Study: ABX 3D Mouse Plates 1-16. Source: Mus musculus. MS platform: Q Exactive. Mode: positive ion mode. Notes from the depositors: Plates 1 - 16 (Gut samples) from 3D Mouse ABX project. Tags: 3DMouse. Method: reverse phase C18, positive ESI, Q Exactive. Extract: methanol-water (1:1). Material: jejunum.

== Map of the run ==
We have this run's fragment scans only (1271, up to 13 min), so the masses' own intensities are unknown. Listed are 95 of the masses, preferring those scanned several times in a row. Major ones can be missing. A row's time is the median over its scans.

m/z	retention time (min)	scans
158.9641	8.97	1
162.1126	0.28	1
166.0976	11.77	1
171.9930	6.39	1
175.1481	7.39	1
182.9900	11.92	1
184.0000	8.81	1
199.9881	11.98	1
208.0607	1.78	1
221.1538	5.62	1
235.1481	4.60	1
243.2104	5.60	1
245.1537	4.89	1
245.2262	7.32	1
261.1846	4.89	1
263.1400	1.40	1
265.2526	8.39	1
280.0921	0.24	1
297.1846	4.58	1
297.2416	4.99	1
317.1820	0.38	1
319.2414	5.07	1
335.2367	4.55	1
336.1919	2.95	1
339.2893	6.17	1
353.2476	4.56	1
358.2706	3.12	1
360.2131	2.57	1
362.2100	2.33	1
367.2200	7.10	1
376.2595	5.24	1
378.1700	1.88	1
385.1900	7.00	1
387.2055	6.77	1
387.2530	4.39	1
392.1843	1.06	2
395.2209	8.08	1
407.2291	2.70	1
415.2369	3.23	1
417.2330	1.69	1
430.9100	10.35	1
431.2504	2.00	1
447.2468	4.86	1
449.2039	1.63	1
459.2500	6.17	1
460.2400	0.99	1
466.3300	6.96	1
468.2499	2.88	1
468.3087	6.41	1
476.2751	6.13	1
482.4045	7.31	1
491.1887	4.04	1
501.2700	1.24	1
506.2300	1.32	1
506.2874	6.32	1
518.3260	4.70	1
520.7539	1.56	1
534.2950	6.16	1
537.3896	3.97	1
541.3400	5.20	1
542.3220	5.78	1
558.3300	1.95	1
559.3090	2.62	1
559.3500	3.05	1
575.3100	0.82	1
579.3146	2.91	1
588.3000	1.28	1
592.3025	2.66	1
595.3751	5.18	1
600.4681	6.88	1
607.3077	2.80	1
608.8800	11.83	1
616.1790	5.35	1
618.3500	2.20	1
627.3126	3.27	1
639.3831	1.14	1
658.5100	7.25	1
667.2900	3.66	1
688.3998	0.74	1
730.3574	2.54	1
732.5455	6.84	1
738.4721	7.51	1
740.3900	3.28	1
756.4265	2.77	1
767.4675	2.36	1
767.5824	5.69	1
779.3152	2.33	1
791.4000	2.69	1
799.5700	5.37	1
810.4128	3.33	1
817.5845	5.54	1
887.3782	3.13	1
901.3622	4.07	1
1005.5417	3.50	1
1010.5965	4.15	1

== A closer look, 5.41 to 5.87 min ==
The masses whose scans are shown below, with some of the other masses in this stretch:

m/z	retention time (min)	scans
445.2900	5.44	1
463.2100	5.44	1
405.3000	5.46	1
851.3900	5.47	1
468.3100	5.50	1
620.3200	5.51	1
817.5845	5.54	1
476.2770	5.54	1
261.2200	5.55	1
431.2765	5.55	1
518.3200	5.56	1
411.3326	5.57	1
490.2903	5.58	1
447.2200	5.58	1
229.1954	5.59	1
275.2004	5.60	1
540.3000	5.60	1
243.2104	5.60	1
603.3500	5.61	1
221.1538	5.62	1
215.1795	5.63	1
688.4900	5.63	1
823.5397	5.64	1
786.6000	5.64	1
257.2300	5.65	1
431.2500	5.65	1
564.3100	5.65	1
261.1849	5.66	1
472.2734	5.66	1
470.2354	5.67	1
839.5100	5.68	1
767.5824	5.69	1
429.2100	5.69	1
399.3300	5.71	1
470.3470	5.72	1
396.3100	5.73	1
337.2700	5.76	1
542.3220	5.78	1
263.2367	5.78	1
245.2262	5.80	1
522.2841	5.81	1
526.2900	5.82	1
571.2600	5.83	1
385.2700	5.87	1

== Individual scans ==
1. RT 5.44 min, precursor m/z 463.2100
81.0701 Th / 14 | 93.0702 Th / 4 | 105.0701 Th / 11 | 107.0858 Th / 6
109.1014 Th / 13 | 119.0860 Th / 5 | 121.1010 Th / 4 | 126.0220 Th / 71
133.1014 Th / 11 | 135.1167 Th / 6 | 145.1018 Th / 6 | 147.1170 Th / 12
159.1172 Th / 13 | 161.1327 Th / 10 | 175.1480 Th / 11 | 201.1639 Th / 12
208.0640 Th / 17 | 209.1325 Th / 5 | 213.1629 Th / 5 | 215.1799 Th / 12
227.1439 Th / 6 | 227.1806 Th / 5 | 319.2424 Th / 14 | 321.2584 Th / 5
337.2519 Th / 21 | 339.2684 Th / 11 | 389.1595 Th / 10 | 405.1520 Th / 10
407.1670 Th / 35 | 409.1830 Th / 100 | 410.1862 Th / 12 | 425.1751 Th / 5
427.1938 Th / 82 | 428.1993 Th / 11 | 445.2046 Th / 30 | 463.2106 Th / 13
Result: Fragments with one fitting formula: 161.1327 C12H17+, 159.1172 C12H15+, 147.1170 C11H15+, 145.1018 C11H13+, 135.1167 C10H15+, 133.1014 C10H13+, 119.0860 C9H11+, 109.1014 C8H13+, 107.0858 C8H11+, 105.0701 C8H9+, 81.0701 C6H9+.

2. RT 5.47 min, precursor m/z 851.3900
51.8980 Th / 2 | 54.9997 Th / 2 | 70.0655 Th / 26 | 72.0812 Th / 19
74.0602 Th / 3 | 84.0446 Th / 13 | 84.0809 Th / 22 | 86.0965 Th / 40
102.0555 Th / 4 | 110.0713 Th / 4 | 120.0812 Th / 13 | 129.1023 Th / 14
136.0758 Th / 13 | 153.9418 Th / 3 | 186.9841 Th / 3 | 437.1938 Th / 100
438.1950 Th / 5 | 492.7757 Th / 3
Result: Fragments with one fitting formula: 136.0758 C8H10NO+, 120.0812 C8H10N+, 86.0965 C5H12N+, 84.0809 C5H10N+, 84.0446 C4H6NO+, 72.0812 C4H10N+, 70.0655 C4H8N+. Commonly read as 86.0965 (leucine or isoleucine immonium), 84.0809 (lysine or pipecolate immonium), 70.0655 (proline immonium), though other structures fit.

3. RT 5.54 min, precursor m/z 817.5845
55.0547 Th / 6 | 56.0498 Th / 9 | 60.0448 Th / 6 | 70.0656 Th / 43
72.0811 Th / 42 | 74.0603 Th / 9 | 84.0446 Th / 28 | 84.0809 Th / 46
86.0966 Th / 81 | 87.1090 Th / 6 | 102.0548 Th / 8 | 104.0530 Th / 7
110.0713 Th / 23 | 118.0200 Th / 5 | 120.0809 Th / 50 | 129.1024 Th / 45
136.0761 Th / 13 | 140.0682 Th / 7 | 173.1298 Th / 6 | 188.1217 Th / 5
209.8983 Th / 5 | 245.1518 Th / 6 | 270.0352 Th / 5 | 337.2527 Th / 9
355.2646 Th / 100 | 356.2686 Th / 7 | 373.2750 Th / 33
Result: Fragments with one fitting formula: 136.0761 C8H10NO+, 120.0809 C8H10N+, 110.0713 C5H8N3+, 102.0548 C4H8NO2+, 86.0966 C5H12N+, 84.0809 C5H10N+, 84.0446 C4H6NO+, 74.0603 C3H8NO+, 72.0811 C4H10N+, 70.0656 C4H8N+, 60.0448 C2H6NO+, 56.0498 C3H6N+, 55.0547 C4H7+. Commonly read as 120.0809 (phenylalanine immonium), 110.0713 (histidine immonium), 86.0966 (leucine or isoleucine immonium), though other structures fit.

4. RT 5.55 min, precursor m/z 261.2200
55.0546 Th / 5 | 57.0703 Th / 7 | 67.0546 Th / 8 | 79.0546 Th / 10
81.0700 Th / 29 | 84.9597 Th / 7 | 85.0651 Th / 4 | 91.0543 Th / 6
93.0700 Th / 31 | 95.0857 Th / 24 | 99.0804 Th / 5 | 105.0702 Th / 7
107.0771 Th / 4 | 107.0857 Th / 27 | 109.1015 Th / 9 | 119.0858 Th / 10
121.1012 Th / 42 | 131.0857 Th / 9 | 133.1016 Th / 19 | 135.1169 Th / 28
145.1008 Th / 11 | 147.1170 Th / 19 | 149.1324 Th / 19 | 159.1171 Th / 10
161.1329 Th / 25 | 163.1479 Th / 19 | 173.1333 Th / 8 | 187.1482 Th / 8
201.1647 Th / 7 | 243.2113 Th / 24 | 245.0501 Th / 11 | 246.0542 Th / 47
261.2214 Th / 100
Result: Ion formula C18H29O+; adduct and structure open. (p = 1.00).
Peak formulas, by exact mass: 261.2214 C18H29O+ (precursor); 243.2113 C18H27+; 201.1647 C15H21+; 187.1482 C14H19+; 173.1333 C13H17+; 163.1479 C12H19+; 161.1329 C12H17+; 159.1171 C12H15+; 149.1324 C11H17+; 147.1170 C11H15+; 145.1008 C11H13+; 135.1169 C10H15+; 133.1016 C10H13+; 131.0857 C10H11+; 121.1012 C9H13+; 119.0858 C9H11+; 109.1015 C8H13+; 107.0857 C8H11+; 105.0702 C8H9+; 99.0804 C6H11O+; 95.0857 C7H11+; 93.0700 C7H9+; 91.0543 C7H7+; 85.0651 C5H9O+; 81.0700 C6H9+; 79.0546 C6H7+; 67.0546 C5H7+; 57.0703 C4H9+; 55.0546 C4H7+

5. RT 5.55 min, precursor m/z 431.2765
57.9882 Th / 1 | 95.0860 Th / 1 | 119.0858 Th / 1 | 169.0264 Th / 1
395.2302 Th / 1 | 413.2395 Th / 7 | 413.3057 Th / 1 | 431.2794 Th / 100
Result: Ion formula probably C24H40NaO5+. This ion alone may not settle the call.

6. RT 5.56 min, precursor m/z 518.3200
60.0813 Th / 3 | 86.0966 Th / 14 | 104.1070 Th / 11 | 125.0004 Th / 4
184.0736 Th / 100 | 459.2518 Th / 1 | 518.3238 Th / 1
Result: Ion formula probably C24H50NNaO7P+. (p = 0.89). Class: Glycerophospholipids. This ion alone may not settle the call.
Peak formulas, by exact mass: 518.3238 C24H50NNaO7P+ (precursor); 104.1070 C5H14NO+; 86.0966 C5H12N+

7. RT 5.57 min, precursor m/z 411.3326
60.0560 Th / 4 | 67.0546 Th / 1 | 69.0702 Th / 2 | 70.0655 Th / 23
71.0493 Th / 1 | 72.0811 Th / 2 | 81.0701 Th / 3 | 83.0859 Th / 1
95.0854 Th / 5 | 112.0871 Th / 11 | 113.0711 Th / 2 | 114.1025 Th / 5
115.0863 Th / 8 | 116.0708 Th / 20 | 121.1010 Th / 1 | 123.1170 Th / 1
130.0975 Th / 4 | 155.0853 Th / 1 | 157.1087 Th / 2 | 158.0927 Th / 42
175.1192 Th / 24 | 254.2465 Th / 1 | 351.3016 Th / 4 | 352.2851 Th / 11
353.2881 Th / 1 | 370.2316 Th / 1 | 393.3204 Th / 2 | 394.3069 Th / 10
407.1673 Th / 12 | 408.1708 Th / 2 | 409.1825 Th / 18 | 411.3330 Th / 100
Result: Ion C22H43N4O3+, likely [M+H]+ of C22H42N4O3; structure open. This scan alone may not settle the call. (p = 0.91).
Peak formulas, by exact mass: 411.3330 C22H43N4O3+ (precursor); 394.3069 C22H40N3O3+; 352.2851 C21H38NO3+; 351.3016 C21H39N2O2+; 175.1192 C6H15N4O2+; 158.0927 C6H12N3O2+; 157.1087 C6H13N4O+; 130.0975 C5H12N3O+; 116.0708 C5H10NO2+; 115.0863 C5H11N2O+; 114.1025 C5H12N3+; 113.0711 C5H9N2O+; 112.0871 C5H10N3+; 95.0854 C7H11+; 81.0701 C6H9+; 72.0811 C4H10N+; 70.0655 C4H8N+

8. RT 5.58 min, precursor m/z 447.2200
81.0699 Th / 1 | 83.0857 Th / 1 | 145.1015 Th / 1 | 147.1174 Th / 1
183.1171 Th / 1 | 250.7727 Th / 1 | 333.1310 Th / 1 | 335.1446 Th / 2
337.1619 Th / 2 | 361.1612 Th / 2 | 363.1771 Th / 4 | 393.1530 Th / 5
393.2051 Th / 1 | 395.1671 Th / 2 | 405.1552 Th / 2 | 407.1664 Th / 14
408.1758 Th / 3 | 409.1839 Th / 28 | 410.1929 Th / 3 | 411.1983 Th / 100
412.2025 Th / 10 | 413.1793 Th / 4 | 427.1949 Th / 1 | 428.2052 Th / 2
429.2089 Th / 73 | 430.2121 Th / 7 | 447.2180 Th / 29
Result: Ion formula probably C26H28FN4O2+. This scan alone may not settle the call. (p = 0.66).
Peak formulas, by exact mass: 447.2180 C26H28FN4O2+ (precursor); 429.2089 C26H26FN4O+; 413.1793 C25H22FN4O+; 411.1983 C26H24FN4+

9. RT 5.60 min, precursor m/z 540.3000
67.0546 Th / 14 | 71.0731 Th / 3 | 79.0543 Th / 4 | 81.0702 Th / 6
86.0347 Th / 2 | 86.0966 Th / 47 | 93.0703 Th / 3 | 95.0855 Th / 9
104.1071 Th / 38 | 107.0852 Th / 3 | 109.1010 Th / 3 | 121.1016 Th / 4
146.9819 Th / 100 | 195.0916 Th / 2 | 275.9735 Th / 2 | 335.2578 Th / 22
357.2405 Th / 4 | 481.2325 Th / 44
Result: Fragments with one fitting formula: 104.1071 C5H14NO+, 95.0855 C7H11+, 86.0966 C5H12N+, 81.0702 C6H9+, 67.0546 C5H7+. Commonly read as 104.1071 (choline), 86.0966 (leucine or isoleucine immonium), though other structures fit.

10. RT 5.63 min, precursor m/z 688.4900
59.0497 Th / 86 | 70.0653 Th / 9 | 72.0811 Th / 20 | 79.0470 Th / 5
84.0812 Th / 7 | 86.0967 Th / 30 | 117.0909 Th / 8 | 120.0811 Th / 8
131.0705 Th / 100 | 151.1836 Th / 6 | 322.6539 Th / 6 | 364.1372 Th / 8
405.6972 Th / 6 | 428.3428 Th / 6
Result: Candidate ion formulas, none certain: C37H71NO8P+ 0.62. The first would be C37H70NO8P as [M+H]+. If C37H71NO8P+: assigned ions: 131.0705 C6H11O3+, 120.0811 C8H10N+, 117.0909 C6H13O2+, 86.0967 C5H12N+, 84.0812 C5H10N+, 72.0811 C4H10N+, 70.0653 C4H8N+, 59.0497 C3H7O+.

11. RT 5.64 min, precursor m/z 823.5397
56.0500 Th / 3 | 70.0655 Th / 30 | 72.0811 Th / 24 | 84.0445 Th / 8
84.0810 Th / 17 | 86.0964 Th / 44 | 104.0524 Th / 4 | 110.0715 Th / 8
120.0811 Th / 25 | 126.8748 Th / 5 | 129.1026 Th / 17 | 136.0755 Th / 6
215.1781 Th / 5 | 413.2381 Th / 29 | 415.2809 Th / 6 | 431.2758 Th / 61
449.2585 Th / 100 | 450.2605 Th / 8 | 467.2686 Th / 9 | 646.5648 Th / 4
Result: Fragments with one fitting formula: 136.0755 C8H10NO+, 120.0811 C8H10N+, 110.0715 C5H8N3+, 86.0964 C5H12N+, 84.0810 C5H10N+, 84.0445 C4H6NO+, 72.0811 C4H10N+, 70.0655 C4H8N+. Commonly read as 120.0811 (phenylalanine immonium), 86.0964 (leucine or isoleucine immonium), 84.0810 (lysine or pipecolate immonium), though other structures fit.

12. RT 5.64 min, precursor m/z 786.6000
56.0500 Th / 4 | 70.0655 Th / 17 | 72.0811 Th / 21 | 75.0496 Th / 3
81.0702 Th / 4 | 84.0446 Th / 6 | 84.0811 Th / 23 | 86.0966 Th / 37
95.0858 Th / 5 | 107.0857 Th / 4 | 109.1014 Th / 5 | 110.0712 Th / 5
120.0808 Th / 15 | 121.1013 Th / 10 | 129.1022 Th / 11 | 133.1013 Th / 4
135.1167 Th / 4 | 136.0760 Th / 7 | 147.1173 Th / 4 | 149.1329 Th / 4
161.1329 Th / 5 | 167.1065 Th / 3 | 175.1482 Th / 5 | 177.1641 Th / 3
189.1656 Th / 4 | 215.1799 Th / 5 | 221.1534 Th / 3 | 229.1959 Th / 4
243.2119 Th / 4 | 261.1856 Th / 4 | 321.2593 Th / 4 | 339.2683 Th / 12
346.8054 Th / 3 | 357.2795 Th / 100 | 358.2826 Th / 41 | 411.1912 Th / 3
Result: Ion formula probably C44H85NO8P+. (p = 0.62).
Peak formulas, by exact mass: 357.2795 C24H37O2+; 339.2683 C24H35O+; 321.2593 C24H33+; 229.1959 C17H25+; 215.1799 C16H23+; 175.1482 C13H19+; 161.1329 C12H17+; 136.0760 C8H10NO+; 121.1013 C9H13+; 120.0808 C8H10N+; 109.1014 C8H13+; 107.0857 C8H11+; 95.0858 C7H11+; 86.0966 C5H12N+; 84.0811 C5H10N+; 84.0446 C4H6NO+; 81.0702 C6H9+; 72.0811 C4H10N+; 70.0655 C4H8N+; 56.0500 C3H6N+

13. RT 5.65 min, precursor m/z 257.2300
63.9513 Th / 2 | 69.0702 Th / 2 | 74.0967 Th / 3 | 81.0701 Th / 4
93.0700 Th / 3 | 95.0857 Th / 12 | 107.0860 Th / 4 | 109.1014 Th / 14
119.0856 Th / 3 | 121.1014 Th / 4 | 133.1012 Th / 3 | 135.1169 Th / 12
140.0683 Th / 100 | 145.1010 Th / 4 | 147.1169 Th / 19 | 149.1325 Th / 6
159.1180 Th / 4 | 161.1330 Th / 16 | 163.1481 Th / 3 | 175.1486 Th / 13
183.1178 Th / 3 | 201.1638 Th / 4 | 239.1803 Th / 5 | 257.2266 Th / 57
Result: No confident match or formula.

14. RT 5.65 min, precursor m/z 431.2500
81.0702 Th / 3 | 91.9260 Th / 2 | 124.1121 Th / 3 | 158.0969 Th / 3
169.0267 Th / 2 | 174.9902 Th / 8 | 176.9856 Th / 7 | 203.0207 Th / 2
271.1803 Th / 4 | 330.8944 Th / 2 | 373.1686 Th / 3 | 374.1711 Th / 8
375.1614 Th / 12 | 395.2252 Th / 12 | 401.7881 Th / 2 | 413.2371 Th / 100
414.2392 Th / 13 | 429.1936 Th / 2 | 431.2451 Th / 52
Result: Candidate ion formulas, none certain: C18H39O11+ 0.11.

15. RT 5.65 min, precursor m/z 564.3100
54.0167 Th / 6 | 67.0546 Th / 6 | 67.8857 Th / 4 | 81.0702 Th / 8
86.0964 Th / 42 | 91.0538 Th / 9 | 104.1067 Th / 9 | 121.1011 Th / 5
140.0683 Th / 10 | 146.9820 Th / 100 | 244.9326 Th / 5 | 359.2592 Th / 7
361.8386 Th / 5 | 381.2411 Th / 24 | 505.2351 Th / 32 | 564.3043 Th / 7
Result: Fragments with one fitting formula: 121.1011 C9H13+, 104.1067 C5H14NO+, 91.0538 C7H7+, 86.0964 C5H12N+, 81.0702 C6H9+, 67.0546 C5H7+. Commonly read as 86.0964 (leucine or isoleucine immonium), though other structures fit.

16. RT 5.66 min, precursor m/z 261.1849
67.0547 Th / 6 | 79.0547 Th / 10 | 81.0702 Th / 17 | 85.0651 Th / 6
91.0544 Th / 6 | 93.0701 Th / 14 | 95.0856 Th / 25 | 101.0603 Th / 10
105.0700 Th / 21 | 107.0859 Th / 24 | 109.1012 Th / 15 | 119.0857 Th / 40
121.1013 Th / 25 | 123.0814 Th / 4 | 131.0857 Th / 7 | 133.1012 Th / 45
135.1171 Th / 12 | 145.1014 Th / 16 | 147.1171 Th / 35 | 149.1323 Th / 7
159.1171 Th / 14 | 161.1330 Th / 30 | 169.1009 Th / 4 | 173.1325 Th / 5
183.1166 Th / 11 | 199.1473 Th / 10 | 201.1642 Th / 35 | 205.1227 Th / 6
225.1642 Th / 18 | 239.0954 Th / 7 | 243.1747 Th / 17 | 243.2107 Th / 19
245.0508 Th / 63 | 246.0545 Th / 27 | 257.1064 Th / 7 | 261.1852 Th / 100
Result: Ion formula C17H25O2+; adduct and structure open. (p = 1.00).
Peak formulas, by exact mass: 261.1852 C17H25O2+ (precursor); 243.1747 C17H23O+; 225.1642 C17H21+; 205.1227 C13H17O2+; 201.1642 C15H21+; 183.1166 C14H15+; 173.1325 C13H17+; 161.1330 C12H17+; 159.1171 C12H15+; 149.1323 C11H17+; 147.1171 C11H15+; 145.1014 C11H13+; 135.1171 C10H15+; 133.1012 C10H13+; 131.0857 C10H11+; 123.0814 C8H11O+; 121.1013 C9H13+; 119.0857 C9H11+; 109.1012 C8H13+; 107.0859 C8H11+; 105.0700 C8H9+; 101.0603 C5H9O2+; 95.0856 C7H11+; 93.0701 C7H9+; 91.0544 C7H7+; 85.0651 C5H9O+; 81.0702 C6H9+; 79.0547 C6H7+; 67.0547 C5H7+

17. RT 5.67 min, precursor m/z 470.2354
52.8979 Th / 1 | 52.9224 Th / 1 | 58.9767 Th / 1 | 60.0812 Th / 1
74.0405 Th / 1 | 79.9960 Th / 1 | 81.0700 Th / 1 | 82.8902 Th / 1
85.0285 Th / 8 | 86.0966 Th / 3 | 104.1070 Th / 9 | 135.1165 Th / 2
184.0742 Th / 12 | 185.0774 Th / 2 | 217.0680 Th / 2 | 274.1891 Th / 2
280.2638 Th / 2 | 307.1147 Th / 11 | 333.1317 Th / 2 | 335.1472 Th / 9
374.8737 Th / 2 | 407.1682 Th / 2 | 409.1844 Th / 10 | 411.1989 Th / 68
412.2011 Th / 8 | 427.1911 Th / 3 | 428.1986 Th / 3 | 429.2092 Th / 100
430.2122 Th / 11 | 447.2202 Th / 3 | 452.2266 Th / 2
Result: Fragments with one fitting formula: 104.1070 C5H14NO+, 85.0285 C4H5O2+.

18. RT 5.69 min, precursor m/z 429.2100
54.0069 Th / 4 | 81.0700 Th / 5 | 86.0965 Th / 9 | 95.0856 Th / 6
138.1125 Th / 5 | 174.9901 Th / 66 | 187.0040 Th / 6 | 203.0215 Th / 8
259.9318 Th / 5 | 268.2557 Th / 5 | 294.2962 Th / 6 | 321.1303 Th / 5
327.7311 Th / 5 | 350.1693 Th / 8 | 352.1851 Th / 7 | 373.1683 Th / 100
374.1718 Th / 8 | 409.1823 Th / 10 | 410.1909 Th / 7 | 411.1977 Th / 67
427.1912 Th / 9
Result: Fragments with one fitting formula: 95.0856 C7H11+, 86.0965 C5H12N+, 81.0700 C6H9+.

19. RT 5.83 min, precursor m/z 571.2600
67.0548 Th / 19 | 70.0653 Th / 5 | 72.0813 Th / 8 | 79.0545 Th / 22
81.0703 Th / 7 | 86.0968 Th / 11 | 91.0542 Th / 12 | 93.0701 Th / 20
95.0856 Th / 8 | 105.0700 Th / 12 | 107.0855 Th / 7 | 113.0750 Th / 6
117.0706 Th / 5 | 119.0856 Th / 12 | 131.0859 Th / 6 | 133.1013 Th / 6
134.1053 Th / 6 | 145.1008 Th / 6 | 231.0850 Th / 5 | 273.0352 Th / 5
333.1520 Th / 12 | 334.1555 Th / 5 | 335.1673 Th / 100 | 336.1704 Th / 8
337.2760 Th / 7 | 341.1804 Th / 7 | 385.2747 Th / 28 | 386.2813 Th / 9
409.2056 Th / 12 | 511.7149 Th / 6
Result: Fragments with one fitting formula: 145.1008 C11H13+, 133.1013 C10H13+, 131.0859 C10H11+, 119.0856 C9H11+, 107.0855 C8H11+, 105.0700 C8H9+, 95.0856 C7H11+, 93.0701 C7H9+, 91.0542 C7H7+, 86.0968 C5H12N+, 81.0703 C6H9+, 79.0545 C6H7+, 72.0813 C4H10N+, 67.0548 C5H7+.

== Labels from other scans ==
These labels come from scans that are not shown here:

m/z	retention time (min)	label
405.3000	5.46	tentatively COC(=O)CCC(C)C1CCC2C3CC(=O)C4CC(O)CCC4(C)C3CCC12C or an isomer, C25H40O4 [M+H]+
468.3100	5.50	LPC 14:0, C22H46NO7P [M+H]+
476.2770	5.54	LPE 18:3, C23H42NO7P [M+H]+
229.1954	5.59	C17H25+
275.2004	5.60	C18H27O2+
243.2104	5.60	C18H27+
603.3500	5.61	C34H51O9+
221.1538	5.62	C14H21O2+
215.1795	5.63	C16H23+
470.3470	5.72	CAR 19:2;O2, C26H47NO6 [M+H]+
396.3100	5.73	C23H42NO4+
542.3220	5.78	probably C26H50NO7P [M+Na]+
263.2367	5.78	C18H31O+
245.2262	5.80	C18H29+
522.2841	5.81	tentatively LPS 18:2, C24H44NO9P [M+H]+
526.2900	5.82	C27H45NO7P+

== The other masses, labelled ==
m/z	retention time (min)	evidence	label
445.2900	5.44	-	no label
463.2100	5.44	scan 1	no label
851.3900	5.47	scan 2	no label
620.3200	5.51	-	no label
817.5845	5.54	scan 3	no label
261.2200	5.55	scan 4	C18H29O+
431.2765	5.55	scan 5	tentatively C24H40NaO5+
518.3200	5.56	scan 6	tentatively C24H50NNaO7P+
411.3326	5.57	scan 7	probably C22H42N4O3 [M+H]+
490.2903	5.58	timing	probably [M+Na]+ of the molecule that gives 468.3100 (LPC 14:0)
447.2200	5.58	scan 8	tentatively C26H28FN4O2+
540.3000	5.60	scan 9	no label
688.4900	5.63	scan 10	no label
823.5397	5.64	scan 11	no label
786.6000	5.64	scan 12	tentatively C44H85NO8P+
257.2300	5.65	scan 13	no label
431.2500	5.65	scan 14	no label
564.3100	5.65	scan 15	no label
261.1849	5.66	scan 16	C17H25O2+
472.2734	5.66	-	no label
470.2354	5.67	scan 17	no label
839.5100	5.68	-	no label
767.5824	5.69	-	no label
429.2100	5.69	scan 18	no label
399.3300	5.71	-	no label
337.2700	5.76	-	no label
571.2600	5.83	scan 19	no label
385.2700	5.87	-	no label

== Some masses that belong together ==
- At 5.50 min, 2 masses probably come from one molecule, LPC 14:0 (C22H46NO7P): 468.3100 [M+H]+ and 490.2903 [M+Na]+.